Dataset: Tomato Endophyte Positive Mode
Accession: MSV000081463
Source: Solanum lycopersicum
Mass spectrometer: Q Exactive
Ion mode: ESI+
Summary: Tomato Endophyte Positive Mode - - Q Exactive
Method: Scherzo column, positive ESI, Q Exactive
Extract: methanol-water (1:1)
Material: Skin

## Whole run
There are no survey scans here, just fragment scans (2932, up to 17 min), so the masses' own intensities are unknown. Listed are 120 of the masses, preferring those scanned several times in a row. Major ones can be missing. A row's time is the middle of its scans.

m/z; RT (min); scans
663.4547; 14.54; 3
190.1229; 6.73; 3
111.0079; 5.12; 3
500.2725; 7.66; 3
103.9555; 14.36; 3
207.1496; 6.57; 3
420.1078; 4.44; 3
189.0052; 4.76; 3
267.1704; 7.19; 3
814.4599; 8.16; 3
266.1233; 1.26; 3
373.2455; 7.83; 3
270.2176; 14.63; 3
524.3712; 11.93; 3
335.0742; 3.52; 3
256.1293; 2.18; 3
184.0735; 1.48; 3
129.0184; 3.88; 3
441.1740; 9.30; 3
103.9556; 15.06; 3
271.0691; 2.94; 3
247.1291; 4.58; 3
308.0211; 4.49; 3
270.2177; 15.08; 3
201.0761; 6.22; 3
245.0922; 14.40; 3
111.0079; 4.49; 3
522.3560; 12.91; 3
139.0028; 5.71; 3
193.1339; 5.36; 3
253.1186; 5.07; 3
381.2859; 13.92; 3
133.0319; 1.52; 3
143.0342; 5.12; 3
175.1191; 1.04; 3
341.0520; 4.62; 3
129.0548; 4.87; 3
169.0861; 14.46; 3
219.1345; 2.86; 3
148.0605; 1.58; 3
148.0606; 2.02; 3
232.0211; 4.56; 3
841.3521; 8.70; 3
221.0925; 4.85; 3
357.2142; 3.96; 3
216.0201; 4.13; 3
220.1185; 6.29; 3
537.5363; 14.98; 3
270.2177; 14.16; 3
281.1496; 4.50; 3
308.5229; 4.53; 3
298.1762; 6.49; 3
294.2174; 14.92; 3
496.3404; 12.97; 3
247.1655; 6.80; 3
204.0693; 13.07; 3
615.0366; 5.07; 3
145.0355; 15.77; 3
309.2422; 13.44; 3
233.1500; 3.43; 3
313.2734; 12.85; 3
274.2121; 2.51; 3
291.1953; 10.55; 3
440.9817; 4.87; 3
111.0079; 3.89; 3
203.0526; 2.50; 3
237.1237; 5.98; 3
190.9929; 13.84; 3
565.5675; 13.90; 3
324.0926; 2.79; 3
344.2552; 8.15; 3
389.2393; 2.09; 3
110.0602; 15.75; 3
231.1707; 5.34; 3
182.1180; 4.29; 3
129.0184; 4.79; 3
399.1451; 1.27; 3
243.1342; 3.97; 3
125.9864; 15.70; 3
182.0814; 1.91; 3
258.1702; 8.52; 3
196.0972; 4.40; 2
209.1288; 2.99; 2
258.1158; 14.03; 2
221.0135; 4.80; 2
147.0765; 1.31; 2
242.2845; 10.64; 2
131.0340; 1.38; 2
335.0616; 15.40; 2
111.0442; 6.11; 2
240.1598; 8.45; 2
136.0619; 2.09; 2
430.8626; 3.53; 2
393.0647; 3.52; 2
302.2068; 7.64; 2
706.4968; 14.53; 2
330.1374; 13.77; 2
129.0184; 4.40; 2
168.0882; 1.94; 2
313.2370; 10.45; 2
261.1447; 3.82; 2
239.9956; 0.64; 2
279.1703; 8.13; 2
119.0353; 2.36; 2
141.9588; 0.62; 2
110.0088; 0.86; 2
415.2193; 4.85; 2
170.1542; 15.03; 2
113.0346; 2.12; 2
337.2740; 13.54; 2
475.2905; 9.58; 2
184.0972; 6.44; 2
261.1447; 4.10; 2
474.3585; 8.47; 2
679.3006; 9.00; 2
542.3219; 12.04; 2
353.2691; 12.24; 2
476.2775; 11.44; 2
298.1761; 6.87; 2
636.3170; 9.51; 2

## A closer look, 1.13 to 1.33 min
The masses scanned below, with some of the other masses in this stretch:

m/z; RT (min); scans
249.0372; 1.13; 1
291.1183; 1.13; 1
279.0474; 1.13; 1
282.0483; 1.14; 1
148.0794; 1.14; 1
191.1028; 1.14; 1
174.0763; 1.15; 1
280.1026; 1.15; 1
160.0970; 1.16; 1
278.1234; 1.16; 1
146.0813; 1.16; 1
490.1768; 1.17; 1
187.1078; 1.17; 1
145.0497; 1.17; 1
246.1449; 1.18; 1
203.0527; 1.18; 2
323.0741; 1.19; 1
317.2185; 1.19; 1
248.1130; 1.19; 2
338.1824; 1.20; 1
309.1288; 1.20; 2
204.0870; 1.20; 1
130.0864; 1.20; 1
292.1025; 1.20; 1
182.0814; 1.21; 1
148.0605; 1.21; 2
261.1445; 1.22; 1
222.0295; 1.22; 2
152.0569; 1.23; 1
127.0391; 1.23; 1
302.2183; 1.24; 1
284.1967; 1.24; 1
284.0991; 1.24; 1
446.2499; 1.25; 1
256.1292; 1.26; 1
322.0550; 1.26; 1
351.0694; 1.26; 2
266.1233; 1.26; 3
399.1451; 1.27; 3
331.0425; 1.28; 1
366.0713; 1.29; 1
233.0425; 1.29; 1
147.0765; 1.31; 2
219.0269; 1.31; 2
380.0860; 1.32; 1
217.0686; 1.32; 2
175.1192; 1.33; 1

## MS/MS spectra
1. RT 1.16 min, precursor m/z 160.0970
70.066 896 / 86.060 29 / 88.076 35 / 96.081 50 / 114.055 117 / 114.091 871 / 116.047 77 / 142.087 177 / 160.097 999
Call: The ion is C7H14NO3+.
Peak assignments: 70.066 C4H8N+ (C3H6O3 lost) | 96.081 C6H10N+ (CH2O2 + H2O lost) | 114.055 C5H8NO2+ (C2H6O lost) | 114.091 C6H12NO+ (CH2O2 lost) | 142.087 C7H12NO2+ (H2O lost) | 160.097 precursor

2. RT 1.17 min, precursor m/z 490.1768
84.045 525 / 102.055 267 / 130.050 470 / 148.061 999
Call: Reads as magnesium adduct ion (MgC17H30N4O11+).

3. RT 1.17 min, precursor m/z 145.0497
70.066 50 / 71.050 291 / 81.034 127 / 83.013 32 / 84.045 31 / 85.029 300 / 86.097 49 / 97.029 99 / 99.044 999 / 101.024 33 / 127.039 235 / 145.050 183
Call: The ion is C6H9O4+.
Peak assignments: 71.050 C4H7O+ (C2H2O3 lost) | 81.034 C5H5O+ (CH2O2 + H2O lost) | 85.029 C4H5O2+ (C2H4O2 lost) | 97.029 C5H5O2+ (CH4O2 lost) | 99.044 C5H7O2+ (CH2O2 lost) | 127.039 C6H7O3+ (H2O lost) | 145.050 precursor

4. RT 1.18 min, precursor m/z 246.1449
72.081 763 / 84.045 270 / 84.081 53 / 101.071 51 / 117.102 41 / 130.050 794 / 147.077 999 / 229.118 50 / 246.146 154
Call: [M+H]+ of C10H19N3O4; a weak lead is H-Val-Gln-OH, CC(C)C(N)C(=O)NC(CCC(N)=O)C(=O)O or something close to it. Likely class: Carboxylic acids and derivatives.
Peak assignments: 72.081 C4H10N+ | 84.045 C4H6NO+ | 84.081 C5H10N+ | 101.071 C4H9N2O+ | 117.102 C5H13N2O+ | 130.050 C5H8NO3+ | 147.077 C5H11N2O3+ (C5H9NO lost) | 229.118 C10H17N2O4+ (NH3 lost) | 246.146 precursor

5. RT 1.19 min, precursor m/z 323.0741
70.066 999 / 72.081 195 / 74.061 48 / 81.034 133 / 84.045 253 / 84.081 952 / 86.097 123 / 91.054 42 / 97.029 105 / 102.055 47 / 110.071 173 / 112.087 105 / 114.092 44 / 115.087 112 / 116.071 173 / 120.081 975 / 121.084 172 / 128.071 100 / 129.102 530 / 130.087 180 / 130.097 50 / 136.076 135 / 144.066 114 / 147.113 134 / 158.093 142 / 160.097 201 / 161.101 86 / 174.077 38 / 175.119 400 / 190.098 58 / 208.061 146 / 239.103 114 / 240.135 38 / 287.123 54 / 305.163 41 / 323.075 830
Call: Small ions: 160.097 C7H14NO3+, 147.113 C6H15N2O2+, 144.066 C6H10NO3+, 136.076 C8H10NO+, 130.097 C5H12N3O+, 130.087 C6H12NO2+, 129.102 C6H13N2O+, 128.071 C6H10NO2+, 120.081 C8H10N+, 116.071 C5H10NO2+, 115.087 C5H11N2O+, 110.071 C5H8N3+, 97.029 C5H5O2+, 86.097 C5H12N+, 84.081 C5H10N+, 84.045 C4H6NO+, 81.034 C5H5O+, 72.081 C4H10N+, 70.066 C4H8N+. Often a marker: 120.081 (phenylalanine immonium), 110.071 (histidine immonium), 84.081 (lysine or pipecolate immonium); isomers are possible. No formula scored well. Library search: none.

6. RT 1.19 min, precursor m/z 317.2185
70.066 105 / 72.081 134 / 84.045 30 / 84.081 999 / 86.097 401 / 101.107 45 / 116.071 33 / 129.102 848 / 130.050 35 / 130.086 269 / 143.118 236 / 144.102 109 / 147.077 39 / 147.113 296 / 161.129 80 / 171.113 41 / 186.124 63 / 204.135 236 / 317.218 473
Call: [M+H]+ of C14H28N4O4; a weak lead is glycylisoleucyllysine, CCC(C)C(NC(=O)CN)C(=O)NC(CCCCN)C(=O)O or something close to it. Likely class: Polypeptides.
Chance of each structure for C14H28N4O4 [M+H]+: glycylisoleucyllysine, CCC(C)C(NC(=O)CN)C(=O)NC(CCCCN)C(=O)O 9% | glycylleucyllysine, CC(C)CC(NC(=O)CN)C(=O)NC(CCCCN)C(=O)O 4% | other 87%
Peak assignments: 70.066 C4H8N+ | 72.081 C4H10N+ | 84.081 C5H10N+ | 86.097 C5H12N+ | 101.107 C5H13N2+ | 129.102 C6H13N2O+ | 130.086 C6H12NO2+ | 143.118 C7H15N2O+ | 144.102 C7H14NO2+ | 147.113 C6H15N2O2+ | 161.129 C7H17N2O2+ | 171.113 C8H15N2O2+ | 186.124 C8H16N3O2+ | 204.135 C8H18N3O3+ | 317.218 precursor

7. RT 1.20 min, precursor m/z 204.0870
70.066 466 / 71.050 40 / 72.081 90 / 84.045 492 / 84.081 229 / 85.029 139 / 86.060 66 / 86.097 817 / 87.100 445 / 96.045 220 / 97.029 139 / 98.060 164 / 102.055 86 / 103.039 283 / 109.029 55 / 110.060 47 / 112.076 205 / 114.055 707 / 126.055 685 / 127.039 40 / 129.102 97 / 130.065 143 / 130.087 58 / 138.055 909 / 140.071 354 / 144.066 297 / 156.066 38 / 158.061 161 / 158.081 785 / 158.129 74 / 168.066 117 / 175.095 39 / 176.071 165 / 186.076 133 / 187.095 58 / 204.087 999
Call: The ion is C8H14NO5+.
Chance of each structure: CN(C=O)C1C(O)OC(CO)C(O)C1O as [M+H-H2O]+ 14% | CC1=NC2C(O1)OC(CO)C(O)C2O as [M+H]+ 4% | other 82%
Peak assignments: 70.066 C4H8N+ | 71.050 C4H7O+ | 72.081 C4H10N+ | 84.045 C4H6NO+ | 84.081 C5H10N+ | 85.029 C4H5O2+ | 86.060 C4H8NO+ | 86.097 C5H12N+ | 96.045 C5H6NO+ | 97.029 C5H5O2+ | 98.060 C5H8NO+ | 102.055 C4H8NO2+ | 103.039 C4H7O3+ | 109.029 C6H5O2+ | 110.060 C6H8NO+ (C2H6O4 lost) | 112.076 C6H10NO+ (C2H4O4 lost) | 114.055 C5H8NO2+ (C3H6O3 lost) | 126.055 C6H8NO2+ (C2H6O3 lost) | 127.039 C6H7O3+ (C2H7NO2 lost) | 130.087 C6H12NO2+ (C2H2O3 lost) | 138.055 C7H8NO2+ | 140.071 C7H10NO2+ (CH2O2 + H2O lost) | 144.066 C6H10NO3+ (C2H4O2 lost) | 156.066 C7H10NO3+ (CH4O2 lost) | 158.081 C7H12NO3+ (CH2O2 lost) | 168.066 C8H10NO3+ (2 H2O lost) | 186.076 C8H12NO4+ (H2O lost) | 204.087 precursor

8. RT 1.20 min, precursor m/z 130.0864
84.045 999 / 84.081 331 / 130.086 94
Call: The ion is C6H12NO2+. Likely class: Carboxylic acids and derivatives. Possibly formed in the source.
Peak assignments: 84.045 C4H6NO+ (C2H6O lost) | 84.081 C5H10N+ (CH2O2 lost) | 130.086 precursor

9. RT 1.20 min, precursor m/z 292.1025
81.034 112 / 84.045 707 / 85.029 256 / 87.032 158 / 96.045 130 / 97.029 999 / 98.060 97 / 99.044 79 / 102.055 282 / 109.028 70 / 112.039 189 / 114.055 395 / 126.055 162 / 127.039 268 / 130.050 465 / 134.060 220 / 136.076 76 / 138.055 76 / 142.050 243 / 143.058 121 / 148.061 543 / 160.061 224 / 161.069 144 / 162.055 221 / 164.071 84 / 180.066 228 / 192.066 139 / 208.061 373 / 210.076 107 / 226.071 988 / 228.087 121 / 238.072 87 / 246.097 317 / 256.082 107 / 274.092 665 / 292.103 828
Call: The ion is C11H18NO8+. Likely class: Carboxylic acids and derivatives.
Peak assignments: 81.034 C5H5O+ | 84.045 C4H6NO+ | 85.029 C4H5O2+ | 96.045 C5H6NO+ | 97.029 C5H5O2+ | 98.060 C5H8NO+ | 99.044 C5H7O2+ | 102.055 C4H8NO2+ | 109.028 C6H5O2+ | 112.039 C5H6NO2+ | 114.055 C5H8NO2+ | 126.055 C6H8NO2+ | 127.039 C6H7O3+ | 130.050 C5H8NO3+ | 134.060 C8H8NO+ | 136.076 C8H10NO+ | 138.055 C7H8NO2+ | 142.050 C6H8NO3+ | 148.061 C5H10NO4+ | 160.061 C6H10NO4+ | 162.055 C9H8NO2+ | 164.071 C9H10NO2+ | 180.066 C9H10NO3+ | 192.066 C10H10NO3+ | 208.061 C10H10NO4+ | 210.076 C10H12NO4+ | 226.071 C10H12NO5+ | 228.087 C10H14NO5+ (CH2O2 + H2O lost) | 238.072 C11H12NO5+ (3 H2O lost) | 246.097 C10H16NO6+ (CH2O2 lost) | 256.082 C11H14NO6+ (2 H2O lost) | 274.092 C11H16NO7+ (H2O lost) | 292.103 precursor

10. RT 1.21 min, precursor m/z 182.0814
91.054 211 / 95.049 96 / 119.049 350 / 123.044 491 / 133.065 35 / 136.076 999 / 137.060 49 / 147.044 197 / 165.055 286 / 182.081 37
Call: The ion is C9H12NO3+. Likely class: Carboxylic acids and derivatives.
Peak assignments: 91.054 C7H7+ (C2H5NO3 lost) | 95.049 C6H7O+ (C3H5NO2 lost) | 119.049 C8H7O+ (CH5NO2 lost) | 123.044 C7H7O2+ (C2H5NO lost) | 136.076 C8H10NO+ (CH2O2 lost) | 137.060 C8H9O2+ (CH3NO lost) | 147.044 C9H7O2+ (H2O + NH3 lost) | 165.055 C9H9O3+ (NH3 lost) | 182.081 precursor

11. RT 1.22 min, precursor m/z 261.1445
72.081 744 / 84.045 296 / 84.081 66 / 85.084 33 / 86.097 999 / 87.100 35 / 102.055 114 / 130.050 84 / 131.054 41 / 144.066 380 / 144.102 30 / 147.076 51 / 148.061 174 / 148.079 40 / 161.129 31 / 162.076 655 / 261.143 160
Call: Likely formula C11H20N2O5 ([M+H]+, ion C11H21N2O5+). Likely class: Carboxylic acids and derivatives.
Peak assignments: 72.081 C4H10N+ | 84.045 C4H6NO+ | 84.081 C5H10N+ | 86.097 C5H12N+ | 102.055 C4H8NO2+ | 130.050 C5H8NO3+ | 144.066 C6H10NO3+ | 147.076 C5H11N2O3+ | 148.061 C5H10NO4+ | 162.076 C6H12NO4+ (C5H9NO lost) | 261.143 precursor

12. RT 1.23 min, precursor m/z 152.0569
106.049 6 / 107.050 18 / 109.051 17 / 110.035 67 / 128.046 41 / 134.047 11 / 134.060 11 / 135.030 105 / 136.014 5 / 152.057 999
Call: Neutral formula C5H5N5O ([M+H]+); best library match guanine, SMILES Nc1nc(=O)c2[nH]cnc2[nH]1. Class: Organoheterocyclic compounds > Imidazopyrimidines.
Peak assignments: 109.051 C4H5N4+ (HNCO lost) | 110.035 C4H4N3O+ (CH2N2 lost) | 134.047 C5H4N5+ (H2O lost) | 135.030 C5H3N4O+ (NH3 lost) | 152.057 precursor

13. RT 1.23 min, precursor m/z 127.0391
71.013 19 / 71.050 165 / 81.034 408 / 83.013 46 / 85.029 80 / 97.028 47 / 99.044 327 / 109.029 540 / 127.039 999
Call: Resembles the [M+H]+ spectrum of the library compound (Cc1cc(O)c(C)o1, m/z 113.0597); the precursor differs by +O -H2. Formula C6H6O3, [M+H]+. Reads as CH2 oxidized to a carbonyl. The scaffold is a hypothesis.
Peak assignments: 71.013 C3H3O2+ (C3H4O lost) | 71.050 C4H7O+ (C2O2 lost) | 81.034 C5H5O+ (CH2O2 lost) | 83.013 C4H3O2+ (C2H4O lost) | 85.029 C4H5O2+ (C2H2O lost) | 99.044 C5H7O2+ (CO lost) | 109.029 C6H5O2+ (H2O lost) | 127.039 precursor

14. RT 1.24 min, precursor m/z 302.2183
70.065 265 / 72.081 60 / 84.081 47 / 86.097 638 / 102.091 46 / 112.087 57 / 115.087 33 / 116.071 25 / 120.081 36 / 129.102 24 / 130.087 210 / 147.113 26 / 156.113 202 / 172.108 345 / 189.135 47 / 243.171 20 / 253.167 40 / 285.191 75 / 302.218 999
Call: Likely formula C13H27N5O3 ([M+H]+, ion C13H28N5O3+). Likely class: Carboxylic acids and derivatives.
Peak assignments: 70.065 C4H8N+ | 72.081 C4H10N+ | 84.081 C5H10N+ | 86.097 C5H12N+ | 102.091 C5H12NO+ | 112.087 C5H10N3+ | 115.087 C5H11N2O+ | 120.081 C8H10N+ | 130.087 C6H12NO2+ | 147.113 C6H15N2O2+ | 156.113 C7H14N3O+ | 172.108 C7H14N3O2+ | 189.135 C7H17N4O2+ | 253.167 C12H21N4O2+ | 285.191 C13H25N4O3+ (NH3 lost) | 302.218 precursor

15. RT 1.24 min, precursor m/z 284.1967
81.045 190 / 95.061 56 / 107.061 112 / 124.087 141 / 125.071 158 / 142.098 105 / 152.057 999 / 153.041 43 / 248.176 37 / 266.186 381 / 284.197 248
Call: Likely formula C14H25N3O3 ([M+H]+, ion C14H26N3O3+). A better scan would help confirm this.
Peak assignments: 81.045 C4H5N2+ | 95.061 C5H7N2+ | 107.061 C6H7N2+ | 124.087 C6H10N3+ | 125.071 C6H9N2O+ | 142.098 C6H12N3O+ | 266.186 C14H24N3O2+ (H2O lost) | 284.197 precursor

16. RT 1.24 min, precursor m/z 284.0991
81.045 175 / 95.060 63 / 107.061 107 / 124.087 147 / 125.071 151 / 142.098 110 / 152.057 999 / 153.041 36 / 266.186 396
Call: [M+H]+ of C10H13N5O5; a weak lead is Guanosine, Nc1nc2c(ncn2C2OC(CO)C(O)C2O)c(=O)[nH]1 or something close to it.
Chance of each structure for C10H13N5O5 [M+H]+: Guanosine, Nc1nc2c(ncn2C2OC(CO)C(O)C2O)c(=O)[nH]1 21% | Nc1nc2c(ncn2C2(O)COC(CO)C2O)c(=O)[nH]1 3% | other 76%
Peak assignments: 81.045 C4H5N2+ | 95.060 C5H7N2+ | 107.061 C6H7N2+ | 124.087 C6H10N3+ | 125.071 C6H9N2O+ | 142.098 C6H12N3O+ | 152.057 C5H6N5O+

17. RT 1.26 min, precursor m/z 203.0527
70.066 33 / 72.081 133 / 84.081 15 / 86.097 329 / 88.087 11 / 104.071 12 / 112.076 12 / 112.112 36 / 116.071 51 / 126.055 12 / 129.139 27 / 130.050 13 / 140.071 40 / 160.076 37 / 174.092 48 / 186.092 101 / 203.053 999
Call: No formula scored well. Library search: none.

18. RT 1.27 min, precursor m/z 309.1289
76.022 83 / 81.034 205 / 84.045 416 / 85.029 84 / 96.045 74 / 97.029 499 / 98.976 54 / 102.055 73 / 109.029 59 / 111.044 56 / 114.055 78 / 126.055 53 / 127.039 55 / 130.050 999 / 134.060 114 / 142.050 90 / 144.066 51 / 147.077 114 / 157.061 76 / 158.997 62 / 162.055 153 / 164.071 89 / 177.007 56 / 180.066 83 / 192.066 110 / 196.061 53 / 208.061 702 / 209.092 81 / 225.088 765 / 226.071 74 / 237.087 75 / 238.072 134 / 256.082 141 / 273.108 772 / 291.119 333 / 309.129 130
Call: Likely formula C11H20N2O8 ([M+H]+, ion C11H21N2O8+). Likely class: Carboxylic acids and derivatives.
Chance of each structure for C11H20N2O8 [M+H]+: NC(=O)CCC(NCC(=O)C(O)C(O)C(O)CO)C(=O)O 45% | NC(=O)CCC(NC(C=O)C(O)C(O)C(O)CO)C(=O)O (in silico) 3% | other 52%
Peak assignments: 81.034 C5H5O+ | 84.045 C4H6NO+ | 85.029 C4H5O2+ | 96.045 C5H6NO+ | 97.029 C5H5O2+ | 102.055 C4H8NO2+ | 109.029 C6H5O2+ | 111.044 C6H7O2+ | 114.055 C5H8NO2+ | 126.055 C6H8NO2+ | 127.039 C6H7O3+ | 130.050 C5H8NO3+ | 134.060 C8H8NO+ | 142.050 C6H8NO3+ | 144.066 C6H10NO3+ | 147.077 C5H11N2O3+ | 157.061 C6H9N2O3+ | 162.055 C9H8NO2+ | 164.071 C9H10NO2+ | 180.066 C9H10NO3+ | 192.066 C10H10NO3+ | 196.061 C9H10NO4+ | 208.061 C10H10NO4+ | 209.092 C10H13N2O3+ | 225.088 C10H13N2O4+ | 226.071 C10H12NO5+ | 237.087 C11H13N2O4+ | 238.072 C11H12NO5+ | 256.082 C11H14NO6+ (2 H2O + NH3 lost) | 273.108 C11H17N2O6+ (2 H2O lost) | 291.119 C11H19N2O7+ (H2O lost) | 309.129 precursor

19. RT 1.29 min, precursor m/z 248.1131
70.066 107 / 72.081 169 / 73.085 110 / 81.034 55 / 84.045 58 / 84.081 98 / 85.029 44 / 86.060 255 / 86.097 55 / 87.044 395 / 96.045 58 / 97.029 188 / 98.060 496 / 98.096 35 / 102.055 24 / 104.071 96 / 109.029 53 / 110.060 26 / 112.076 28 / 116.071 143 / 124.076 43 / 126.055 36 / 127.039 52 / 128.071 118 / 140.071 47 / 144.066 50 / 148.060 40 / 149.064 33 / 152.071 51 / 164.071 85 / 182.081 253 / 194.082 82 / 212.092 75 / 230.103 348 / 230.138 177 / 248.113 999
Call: The ion is C10H18NO6+. Likely class: Carboxylic acids and derivatives.
Peak assignments: 70.066 C4H8N+ | 72.081 C4H10N+ | 81.034 C5H5O+ | 84.045 C4H6NO+ | 84.081 C5H10N+ | 85.029 C4H5O2+ | 86.060 C4H8NO+ | 86.097 C5H12N+ | 87.044 C4H7O2+ | 96.045 C5H6NO+ | 97.029 C5H5O2+ | 98.060 C5H8NO+ | 98.096 C6H12N+ | 102.055 C4H8NO2+ | 104.071 C4H10NO2+ | 109.029 C6H5O2+ | 110.060 C6H8NO+ | 112.076 C6H10NO+ | 116.071 C5H10NO2+ | 124.076 C7H10NO+ | 126.055 C6H8NO2+ | 127.039 C6H7O3+ | 128.071 C6H10NO2+ | 140.071 C7H10NO2+ | 144.066 C6H10NO3+ | 148.060 C5H10NO4+ | 152.071 C8H10NO2+ | 164.071 C9H10NO2+ | 182.081 C9H12NO3+ | 194.082 C10H12NO3+ (3 H2O lost) | 212.092 C10H14NO4+ (2 H2O lost) | 230.103 C10H16NO5+ (H2O lost) | 248.113 precursor

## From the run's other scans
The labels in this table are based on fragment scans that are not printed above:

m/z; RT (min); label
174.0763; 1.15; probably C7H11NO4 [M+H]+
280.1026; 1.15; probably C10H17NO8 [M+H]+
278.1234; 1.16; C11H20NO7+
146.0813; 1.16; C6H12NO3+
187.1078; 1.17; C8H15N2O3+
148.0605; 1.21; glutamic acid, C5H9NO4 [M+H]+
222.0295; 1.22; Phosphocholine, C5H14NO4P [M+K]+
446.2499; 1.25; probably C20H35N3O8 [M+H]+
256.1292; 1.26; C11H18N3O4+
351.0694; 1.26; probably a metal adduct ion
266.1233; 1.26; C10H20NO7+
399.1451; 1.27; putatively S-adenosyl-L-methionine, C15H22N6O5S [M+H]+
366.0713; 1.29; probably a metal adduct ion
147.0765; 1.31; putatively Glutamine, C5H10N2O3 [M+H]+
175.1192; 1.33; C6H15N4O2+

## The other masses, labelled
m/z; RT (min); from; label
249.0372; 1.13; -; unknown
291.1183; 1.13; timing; probably [M+H-H2O]+ of the molecule that gives 309.1288 (C11H20N2O8)
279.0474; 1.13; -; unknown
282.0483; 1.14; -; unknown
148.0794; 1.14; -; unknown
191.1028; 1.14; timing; probably [M+NH4]+ of the molecule that gives 174.0763 (C7H11NO4)
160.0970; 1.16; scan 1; C7H14NO3+
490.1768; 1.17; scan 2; probably a magnesium adduct ion
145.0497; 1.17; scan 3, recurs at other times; C6H9O4+ (perhaps background, or a peak's tail)
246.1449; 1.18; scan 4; tentatively H-Val-Gln-OH or an isomer, C10H19N3O4 [M+H]+
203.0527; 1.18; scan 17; unknown
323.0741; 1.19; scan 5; unknown
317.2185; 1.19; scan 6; tentatively glycylisoleucyllysine or an isomer, C14H28N4O4 [M+H]+
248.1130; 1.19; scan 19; C10H18NO6+
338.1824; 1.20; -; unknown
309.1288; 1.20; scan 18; probably C11H20N2O8 [M+H]+
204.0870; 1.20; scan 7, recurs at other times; C8H14NO5+ (perhaps background, or a peak's tail)
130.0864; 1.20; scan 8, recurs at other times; C6H12NO2+ (perhaps background, or a peak's tail)
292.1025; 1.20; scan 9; C11H18NO8+
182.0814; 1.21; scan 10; C9H12NO3+
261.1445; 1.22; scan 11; probably C11H20N2O5 [M+H]+
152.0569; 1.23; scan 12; putatively guanine, C5H5N5O [M+H]+
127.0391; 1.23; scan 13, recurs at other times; probably C6H6O3 [M+H]+ (perhaps background, or a peak's tail)
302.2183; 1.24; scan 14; probably C13H27N5O3 [M+H]+
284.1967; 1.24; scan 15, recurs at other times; probably C14H25N3O3 [M+H]+ (perhaps background, or a peak's tail)
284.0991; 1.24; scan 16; tentatively Guanosine or an isomer, C10H13N5O5 [M+H]+
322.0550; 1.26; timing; probably [M+K]+ of the molecule that gives 284.0991 (tentatively Guanosine or an isomer)
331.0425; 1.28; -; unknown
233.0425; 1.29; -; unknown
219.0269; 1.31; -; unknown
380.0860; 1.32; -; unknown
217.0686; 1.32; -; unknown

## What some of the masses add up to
- At 1.15 min, 2 masses probably come from one molecule, C7H11NO4: 174.0763 [M+H]+ and 191.1028 [M+NH4]+.
- At 1.20 min, 2 masses probably come from one molecule, C11H20N2O8: 309.1288 [M+H]+ and 291.1183 [M+H-H2O]+.
- At 1.24 min, 2 masses probably come from one molecule, tentatively Guanosine or an isomer (C10H13N5O5): 284.0991 [M+H]+ and 322.0550 [M+K]+.